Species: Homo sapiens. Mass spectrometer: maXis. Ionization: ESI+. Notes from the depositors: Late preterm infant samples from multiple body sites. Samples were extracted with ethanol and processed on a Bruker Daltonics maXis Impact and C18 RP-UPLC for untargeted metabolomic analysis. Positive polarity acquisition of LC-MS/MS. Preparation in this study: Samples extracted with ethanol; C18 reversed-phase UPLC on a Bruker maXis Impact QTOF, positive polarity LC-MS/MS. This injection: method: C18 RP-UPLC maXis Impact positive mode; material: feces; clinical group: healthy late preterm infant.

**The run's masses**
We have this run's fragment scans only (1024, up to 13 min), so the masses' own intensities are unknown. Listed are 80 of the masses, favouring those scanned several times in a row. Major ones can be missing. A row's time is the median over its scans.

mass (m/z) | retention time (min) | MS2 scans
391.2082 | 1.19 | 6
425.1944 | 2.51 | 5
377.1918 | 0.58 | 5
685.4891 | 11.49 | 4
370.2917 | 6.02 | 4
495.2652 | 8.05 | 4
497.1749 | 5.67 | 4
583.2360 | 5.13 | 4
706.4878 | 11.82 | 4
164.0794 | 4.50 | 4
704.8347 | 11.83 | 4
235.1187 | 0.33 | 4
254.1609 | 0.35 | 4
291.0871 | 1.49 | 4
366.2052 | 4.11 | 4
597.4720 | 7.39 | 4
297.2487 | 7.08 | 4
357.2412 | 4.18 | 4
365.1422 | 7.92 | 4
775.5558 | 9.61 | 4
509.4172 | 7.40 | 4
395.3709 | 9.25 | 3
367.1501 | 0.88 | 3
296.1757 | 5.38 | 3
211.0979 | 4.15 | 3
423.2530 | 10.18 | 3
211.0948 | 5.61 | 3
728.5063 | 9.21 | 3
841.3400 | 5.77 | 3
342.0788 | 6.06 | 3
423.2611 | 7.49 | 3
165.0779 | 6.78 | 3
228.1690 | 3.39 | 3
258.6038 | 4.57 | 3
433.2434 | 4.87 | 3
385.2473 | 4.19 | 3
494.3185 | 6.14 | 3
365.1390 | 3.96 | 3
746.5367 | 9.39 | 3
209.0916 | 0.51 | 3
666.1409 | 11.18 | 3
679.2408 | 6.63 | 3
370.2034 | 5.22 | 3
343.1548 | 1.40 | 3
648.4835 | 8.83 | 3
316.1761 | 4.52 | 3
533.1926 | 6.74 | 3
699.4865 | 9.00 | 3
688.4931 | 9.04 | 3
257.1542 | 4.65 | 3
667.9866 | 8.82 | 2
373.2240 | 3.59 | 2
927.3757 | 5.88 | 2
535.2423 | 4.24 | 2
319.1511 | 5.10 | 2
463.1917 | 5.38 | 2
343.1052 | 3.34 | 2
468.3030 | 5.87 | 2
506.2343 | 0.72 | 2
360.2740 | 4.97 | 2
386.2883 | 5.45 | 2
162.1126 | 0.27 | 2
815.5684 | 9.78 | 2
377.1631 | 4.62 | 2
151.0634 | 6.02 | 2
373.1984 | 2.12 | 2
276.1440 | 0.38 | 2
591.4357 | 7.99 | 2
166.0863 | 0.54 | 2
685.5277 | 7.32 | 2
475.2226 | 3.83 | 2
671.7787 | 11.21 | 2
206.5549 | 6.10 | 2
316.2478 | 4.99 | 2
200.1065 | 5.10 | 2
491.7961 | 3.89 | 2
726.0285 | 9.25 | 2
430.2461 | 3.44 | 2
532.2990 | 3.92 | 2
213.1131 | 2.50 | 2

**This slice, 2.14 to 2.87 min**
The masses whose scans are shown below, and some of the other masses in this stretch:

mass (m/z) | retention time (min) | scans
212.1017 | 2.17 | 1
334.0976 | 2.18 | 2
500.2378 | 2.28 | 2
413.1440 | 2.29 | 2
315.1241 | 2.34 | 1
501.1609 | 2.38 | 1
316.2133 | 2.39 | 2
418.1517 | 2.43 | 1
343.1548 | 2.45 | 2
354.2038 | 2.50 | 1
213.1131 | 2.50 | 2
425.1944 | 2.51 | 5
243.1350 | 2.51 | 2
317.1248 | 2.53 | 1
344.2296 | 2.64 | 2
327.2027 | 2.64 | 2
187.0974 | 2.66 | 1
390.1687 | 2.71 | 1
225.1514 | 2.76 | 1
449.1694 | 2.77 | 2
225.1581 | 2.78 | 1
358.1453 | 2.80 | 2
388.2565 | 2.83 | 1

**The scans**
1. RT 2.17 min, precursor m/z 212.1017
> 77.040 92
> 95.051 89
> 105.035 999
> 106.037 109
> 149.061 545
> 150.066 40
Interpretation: [M+H]+ of C11H14O4, probably 2-(2-Hydroxyethoxy)ethyl benzoate, O=C(OCCOCCO)c1ccccc1. What was isolated is the M+1 isotope of that ion. Confidence 0.70.

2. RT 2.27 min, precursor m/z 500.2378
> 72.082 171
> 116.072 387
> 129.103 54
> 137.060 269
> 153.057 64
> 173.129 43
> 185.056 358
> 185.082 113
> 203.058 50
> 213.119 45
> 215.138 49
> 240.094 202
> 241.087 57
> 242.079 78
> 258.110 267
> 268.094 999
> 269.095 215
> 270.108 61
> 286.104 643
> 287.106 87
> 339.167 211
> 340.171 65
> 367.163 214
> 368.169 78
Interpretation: Small ions: 116.072 C5H10NO2+, 72.082 C4H10N+.

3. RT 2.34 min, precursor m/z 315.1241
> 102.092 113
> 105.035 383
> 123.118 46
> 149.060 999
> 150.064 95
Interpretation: Tentatively Diethylene glycol dibenzoate, O=C(OCCOCCOC(=O)c1ccccc1)c1ccccc1 (C18H18O5, [M+H]+). Confidence 0.56.
Possible structures for C18H18O5 [M+H]+ (probability): 0.56 Diethylene glycol dibenzoate, O=C(OCCOCCOC(=O)c1ccccc1)c1ccccc1 | 0.44 not listed
Peaks: 149.060 C9H9O2+ | 105.035 C7H5O+

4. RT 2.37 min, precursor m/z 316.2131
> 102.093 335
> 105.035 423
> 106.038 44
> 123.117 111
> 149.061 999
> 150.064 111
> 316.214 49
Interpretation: C16H30NO5+; most likely C16H29NO5 as [M+H]+. No structure assigned. This scan alone may not settle the call. Confidence 0.85.
Possible structures for C16H29NO5 [M+H]+ (probability): 0.09 COC(=O)CCC(=O)OCCN1C(C)(C)CC(O)CC1(C)C | 0.03 CC1(C)CC(OC(=O)CCCC(=O)O)CC(C)(C)N1CCO (in silico) | 0.88 not listed
Peaks: 316.214 C16H30NO5+ precursor | 149.061 C9H9O2+ | 123.117 C9H15+ | 105.035 C7H5O+ | 102.093 C5H12NO+

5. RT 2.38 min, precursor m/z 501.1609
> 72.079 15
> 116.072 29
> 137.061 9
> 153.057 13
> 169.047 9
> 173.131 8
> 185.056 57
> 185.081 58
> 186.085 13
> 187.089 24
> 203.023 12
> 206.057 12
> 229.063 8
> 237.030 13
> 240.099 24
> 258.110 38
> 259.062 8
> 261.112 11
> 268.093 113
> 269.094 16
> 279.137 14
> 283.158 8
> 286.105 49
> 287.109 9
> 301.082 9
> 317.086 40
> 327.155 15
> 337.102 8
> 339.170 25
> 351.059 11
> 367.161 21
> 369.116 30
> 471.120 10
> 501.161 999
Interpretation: Ion formula probably C20H30NaO13+. This scan alone may not settle the call. Confidence 0.77.
Possible structures for C20H30O13 [M+Na]+ (probability): 0.10 Kelampayoside A, COc1cc(OC2OC(COC3OCC(O)(CO)C3O)C(O)C(O)C2O)cc(OC)c1OC | 0.90 not listed
Peaks: 501.161 C20H30NaO13+ precursor | 369.116 C15H22NaO9+ | 339.170 C14H27O9+ | 337.102 C9H21O13+ | 327.155 C18H24NaO4+ | 283.158 C15H23O5+ | 259.062 C14H11O5+ | 185.056 C10H10NaO2+ | 169.047 C6H10NaO4+ | 137.061 C8H9O2+

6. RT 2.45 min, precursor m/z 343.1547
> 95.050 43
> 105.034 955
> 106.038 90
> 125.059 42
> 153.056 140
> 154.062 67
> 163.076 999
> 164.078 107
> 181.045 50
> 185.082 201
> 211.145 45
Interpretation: Tentatively Di(propylene glycol) dibenzoate, CC(COCC(C)OC(=O)c1ccccc1)OC(=O)c1ccccc1 (C20H22O5, [M+H]+). Confidence 0.59. Class: Benzene and substituted derivatives.
Possible structures for C20H22O5 [M+H]+ (probability): 0.59 Di(propylene glycol) dibenzoate, CC(COCC(C)OC(=O)c1ccccc1)OC(=O)c1ccccc1 | 0.11 2-(2-benzoyloxypropoxy)propyl benzoate, CC(COC(=O)c1ccccc1)OCC(C)OC(=O)c1ccccc1 | 0.10 3-(3-benzoyloxypropoxy)propyl benzoate, O=C(OCCCOCCCOC(=O)c1ccccc1)c1ccccc1 | 0.09 2-(1-benzoyloxypropan-2-yloxy)propyl benzoate, CC(COC(=O)c1ccccc1)OC(C)COC(=O)c1ccccc1 | 0.11 not listed
Peaks: 185.082 C9H13O4+ | 163.076 C10H11O2+ | 153.056 C8H9O3+ | 125.059 C7H9O2+ | 105.034 C7H5O+ | 95.050 C6H7O+

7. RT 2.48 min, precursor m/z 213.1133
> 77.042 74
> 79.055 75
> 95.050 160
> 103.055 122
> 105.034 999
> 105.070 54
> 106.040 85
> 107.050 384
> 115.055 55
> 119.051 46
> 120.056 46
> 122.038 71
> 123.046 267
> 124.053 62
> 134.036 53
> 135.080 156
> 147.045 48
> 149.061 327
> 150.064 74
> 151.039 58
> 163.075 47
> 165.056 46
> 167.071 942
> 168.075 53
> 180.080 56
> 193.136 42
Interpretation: C11H17O4+; most likely C11H16O4 as [M+H]+. No structure assigned. Confidence 0.84.
Possible structures for C11H16O4 [M+H]+ (probability): 0.10 4-(3-hydroxypropyl)-2,6-dimethoxyphenol, COc1cc(CCCO)cc(OC)c1O | 0.04 2-[2-hydroxyethoxy(phenyl)methoxy]ethanol, OCCOC(OCCO)c1ccccc1 | 0.86 not listed
Peaks: 167.071 C9H11O3+ (C2H6O lost) | 165.056 C9H9O3+ | 163.075 C10H11O2+ | 151.039 C8H7O3+ | 149.061 C9H9O2+ | 147.045 C9H7O2+ | 135.080 C9H11O+ (C2H6O3 lost) | 123.046 C7H7O2+ (C4H10O2 lost) | 119.051 C8H7O+ | 115.055 C9H7+ | 107.050 C7H7O+ | 105.070 C8H9+ | 105.034 C7H5O+ | 103.055 C8H7+ | 95.050 C6H7O+ | 79.055 C6H7+

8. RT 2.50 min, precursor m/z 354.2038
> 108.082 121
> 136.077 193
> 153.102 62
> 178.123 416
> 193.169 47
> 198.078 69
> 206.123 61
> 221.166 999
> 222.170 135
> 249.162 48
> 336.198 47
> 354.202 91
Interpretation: Ion formula probably C17H28N3O5+. Confidence 0.73.
Peaks: 354.202 C17H28N3O5+ precursor | 249.162 C14H21N2O2+ | 221.166 C13H21N2O+ | 198.078 C9H12NO4+ | 193.169 C12H21N2+ | 178.123 C11H16NO+ | 153.102 C8H13N2O+ | 136.077 C8H10NO+ | 108.082 C7H10N+

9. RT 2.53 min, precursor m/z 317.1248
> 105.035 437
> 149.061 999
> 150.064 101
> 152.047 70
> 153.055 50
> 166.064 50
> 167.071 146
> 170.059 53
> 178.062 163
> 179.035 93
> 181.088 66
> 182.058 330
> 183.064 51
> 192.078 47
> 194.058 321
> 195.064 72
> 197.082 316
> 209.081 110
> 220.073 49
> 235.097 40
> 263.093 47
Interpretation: Tentatively Diethylene glycol dibenzoate, O=C(OCCOCCOC(=O)c1ccccc1)c1ccccc1 (C18H18O5, [M+H]+). What was isolated is the M+2 isotope of that ion. Confidence 0.56.

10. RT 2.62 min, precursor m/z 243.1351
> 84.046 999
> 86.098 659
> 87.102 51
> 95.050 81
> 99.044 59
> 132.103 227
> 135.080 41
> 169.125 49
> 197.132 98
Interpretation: The ion is C11H19N2O4+. Confidence 0.97. Class: Carboxylic acids and derivatives. This scan alone may not settle the call.
Peaks: 135.080 C9H11O+ | 132.103 C6H14NO2+ | 99.044 C5H7O2+ | 95.050 C6H7O+ | 86.098 C5H12N+ | 84.046 C4H6NO+

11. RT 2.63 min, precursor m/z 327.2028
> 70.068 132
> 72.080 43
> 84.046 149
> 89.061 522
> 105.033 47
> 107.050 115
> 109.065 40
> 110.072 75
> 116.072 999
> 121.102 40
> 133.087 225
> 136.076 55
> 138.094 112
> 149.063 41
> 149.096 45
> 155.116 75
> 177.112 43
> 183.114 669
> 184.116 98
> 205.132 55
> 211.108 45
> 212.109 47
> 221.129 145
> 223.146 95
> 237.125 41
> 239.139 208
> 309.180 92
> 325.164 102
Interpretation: C15H27N4O4+; most likely C15H26N4O4 as [M+H]+. No structure assigned. This scan alone may not settle the call. Confidence 0.86.
Possible structures for C15H26N4O4 [M+H]+ (probability): 0.11 CC=C(N)C(=O)N1CCCC1C(=O)NC(CCCCN)C(=O)O (in silico) | 0.89 not listed
Peaks: 239.139 C12H19N2O3+ (C3H8N2O lost) | 237.125 C12H17N2O3+ (C3H10N2O lost) | 223.146 C12H19N2O2+ | 221.129 C12H17N2O2+ | 212.109 C14H14NO+ | 211.108 C10H15N2O3+ | 183.114 C9H15N2O2+ | 149.096 C10H13O+ | 136.076 C8H10NO+ | 121.102 C9H13+ | 116.072 C5H10NO2+ | 110.072 C5H8N3+ | 109.065 C7H9O+ | 107.050 C7H7O+ | 105.033 C7H5O+ | 84.046 C4H6NO+ | 72.080 C4H10N+

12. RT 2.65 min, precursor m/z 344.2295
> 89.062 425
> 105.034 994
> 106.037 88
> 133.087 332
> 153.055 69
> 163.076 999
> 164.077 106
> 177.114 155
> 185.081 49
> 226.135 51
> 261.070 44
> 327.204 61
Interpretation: Comes out with scan 11, and together they fit one molecule, C15H26N4O4, as [M+H]+ there and [M+NH4]+ here. Going by this scan only: Best structure, with high confidence: heptaethylene glycol, OCCOCCOCCOCCOCCOCCOCCO (C14H30O8, [M+NH4]+). Confidence 0.95.
Possible structures for C14H30O8 [M+NH4]+ (probability): 0.95 heptaethylene glycol, OCCOCCOCCOCCOCCOCCOCCO | 0.05 not listed
Peaks: 327.204 C14H31O8+ (NH3 lost) | 185.081 C9H13O4+ | 177.114 C8H17O4+ | 163.076 C10H11O2+ | 153.055 C8H9O3+ | 133.087 C6H13O3+ | 105.034 C7H5O+ | 89.062 C4H9O2+

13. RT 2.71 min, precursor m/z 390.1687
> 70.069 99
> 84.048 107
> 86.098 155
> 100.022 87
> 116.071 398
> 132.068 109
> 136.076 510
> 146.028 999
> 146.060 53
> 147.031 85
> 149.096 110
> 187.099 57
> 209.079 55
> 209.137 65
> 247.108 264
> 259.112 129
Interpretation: Small ions: 116.071 C5H10NO2+, 86.098 C5H12N+. Commonly read as 86.098 (leucine or isoleucine immonium), though other structures fit.

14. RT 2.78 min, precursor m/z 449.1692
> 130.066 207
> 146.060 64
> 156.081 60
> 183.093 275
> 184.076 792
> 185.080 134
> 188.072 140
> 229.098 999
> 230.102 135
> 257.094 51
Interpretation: Tentative formulas, best first: C20H25N4O8+, score 0.10.

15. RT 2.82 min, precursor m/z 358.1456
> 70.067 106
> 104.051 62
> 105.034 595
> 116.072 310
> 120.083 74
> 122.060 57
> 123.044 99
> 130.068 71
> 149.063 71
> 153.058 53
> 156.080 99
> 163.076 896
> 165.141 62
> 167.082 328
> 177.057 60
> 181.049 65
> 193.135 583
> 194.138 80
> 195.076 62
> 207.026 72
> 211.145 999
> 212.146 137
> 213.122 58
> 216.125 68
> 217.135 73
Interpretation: Ion formula probably C15H24N3O5S+. Confidence 0.59.
Possible structures (probability): 0.12 CSCCC(NC(=O)C1CCC(=O)N1)C(=O)N1CCCC1C(=O)O as [M+H]+ (in silico) | 0.07 Glu-Met-Pro, CSCCC(NC(=O)C(N)CCC(=O)O)C(=O)N1CCCC1C(=O)O as [M+H-H2O]+ | 0.81 not listed
Peaks: 217.135 C13H17N2O+ | 216.125 C10H18NO4+ | 213.122 C10H17N2O3+ | 211.145 C11H19N2O2+ | 195.076 C9H11N2O3+ | 193.135 C11H17N2O+ | 167.082 C8H11N2O2+ | 165.141 C10H17N2+ | 163.076 C10H11O2+ | 156.080 C11H10N+ | 153.058 C5H13O3S+ | 149.063 C6H13O2S+ | 130.068 C6H12NS+ | 123.044 C7H7O2+ | 122.060 C7H8NO+ | 116.072 C5H10NO2+ | 105.034 C7H5O+ | 104.051 C7H6N+ | 70.067 C4H8N+

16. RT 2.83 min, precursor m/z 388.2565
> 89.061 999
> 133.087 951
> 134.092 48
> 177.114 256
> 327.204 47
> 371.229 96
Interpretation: [M+NH4]+ of C16H34O9, probably Octaethylene glycol, OCCOCCOCCOCCOCCOCCOCCOCCO. Confidence 0.88.
Possible structures for C16H34O9 [M+NH4]+ (probability): 0.88 Octaethylene glycol, OCCOCCOCCOCCOCCOCCOCCOCCO | 0.12 not listed
Peaks: 371.229 C16H35O9+ (NH3 lost) | 327.204 C14H31O8+ (C2H7NO lost) | 177.114 C8H17O4+ | 133.087 C6H13O3+ | 89.061 C4H9O2+

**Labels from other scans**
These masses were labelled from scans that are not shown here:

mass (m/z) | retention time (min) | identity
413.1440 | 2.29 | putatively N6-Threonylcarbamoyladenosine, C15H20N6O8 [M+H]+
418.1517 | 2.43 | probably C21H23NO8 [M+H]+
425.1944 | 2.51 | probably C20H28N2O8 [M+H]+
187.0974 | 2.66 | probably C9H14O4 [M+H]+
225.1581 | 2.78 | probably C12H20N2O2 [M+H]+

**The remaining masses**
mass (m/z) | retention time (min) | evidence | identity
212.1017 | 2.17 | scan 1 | perhaps an isotope peak of C11H15O4+
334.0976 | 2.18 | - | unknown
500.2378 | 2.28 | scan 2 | unknown
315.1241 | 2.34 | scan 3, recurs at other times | tentatively Diethylene glycol dibenzoate, C18H18O5 [M+H]+, usually a lab contaminant (perhaps background, or a peak's tail)
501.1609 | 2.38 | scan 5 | tentatively C20H30NaO13+
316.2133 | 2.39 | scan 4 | probably C16H29NO5 [M+H]+
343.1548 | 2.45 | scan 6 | tentatively Di(propylene glycol) dibenzoate, C20H22O5 [M+H]+, usually a lab contaminant
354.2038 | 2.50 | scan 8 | tentatively C17H28N3O5+
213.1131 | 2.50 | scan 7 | probably C11H16O4 [M+H]+
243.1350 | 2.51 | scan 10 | probably C11H19N2O4+
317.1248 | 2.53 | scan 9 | perhaps an isotope peak of C18H19O5+
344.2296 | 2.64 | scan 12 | heptaethylene glycol, C14H30O8 [M+NH4]+, usually a lab contaminant
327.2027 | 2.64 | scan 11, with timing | probably C15H26N4O4 [M+H]+, though it may just be [M+H]+ of the molecule that gives 344.2296 (heptaethylene glycol), usually a lab contaminant
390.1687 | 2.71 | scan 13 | unknown
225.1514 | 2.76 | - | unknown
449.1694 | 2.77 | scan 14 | unknown
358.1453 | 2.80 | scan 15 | tentatively C15H24N3O5S+
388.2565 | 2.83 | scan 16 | likely Octaethylene glycol, C16H34O9 [M+NH4]+, usually a lab contaminant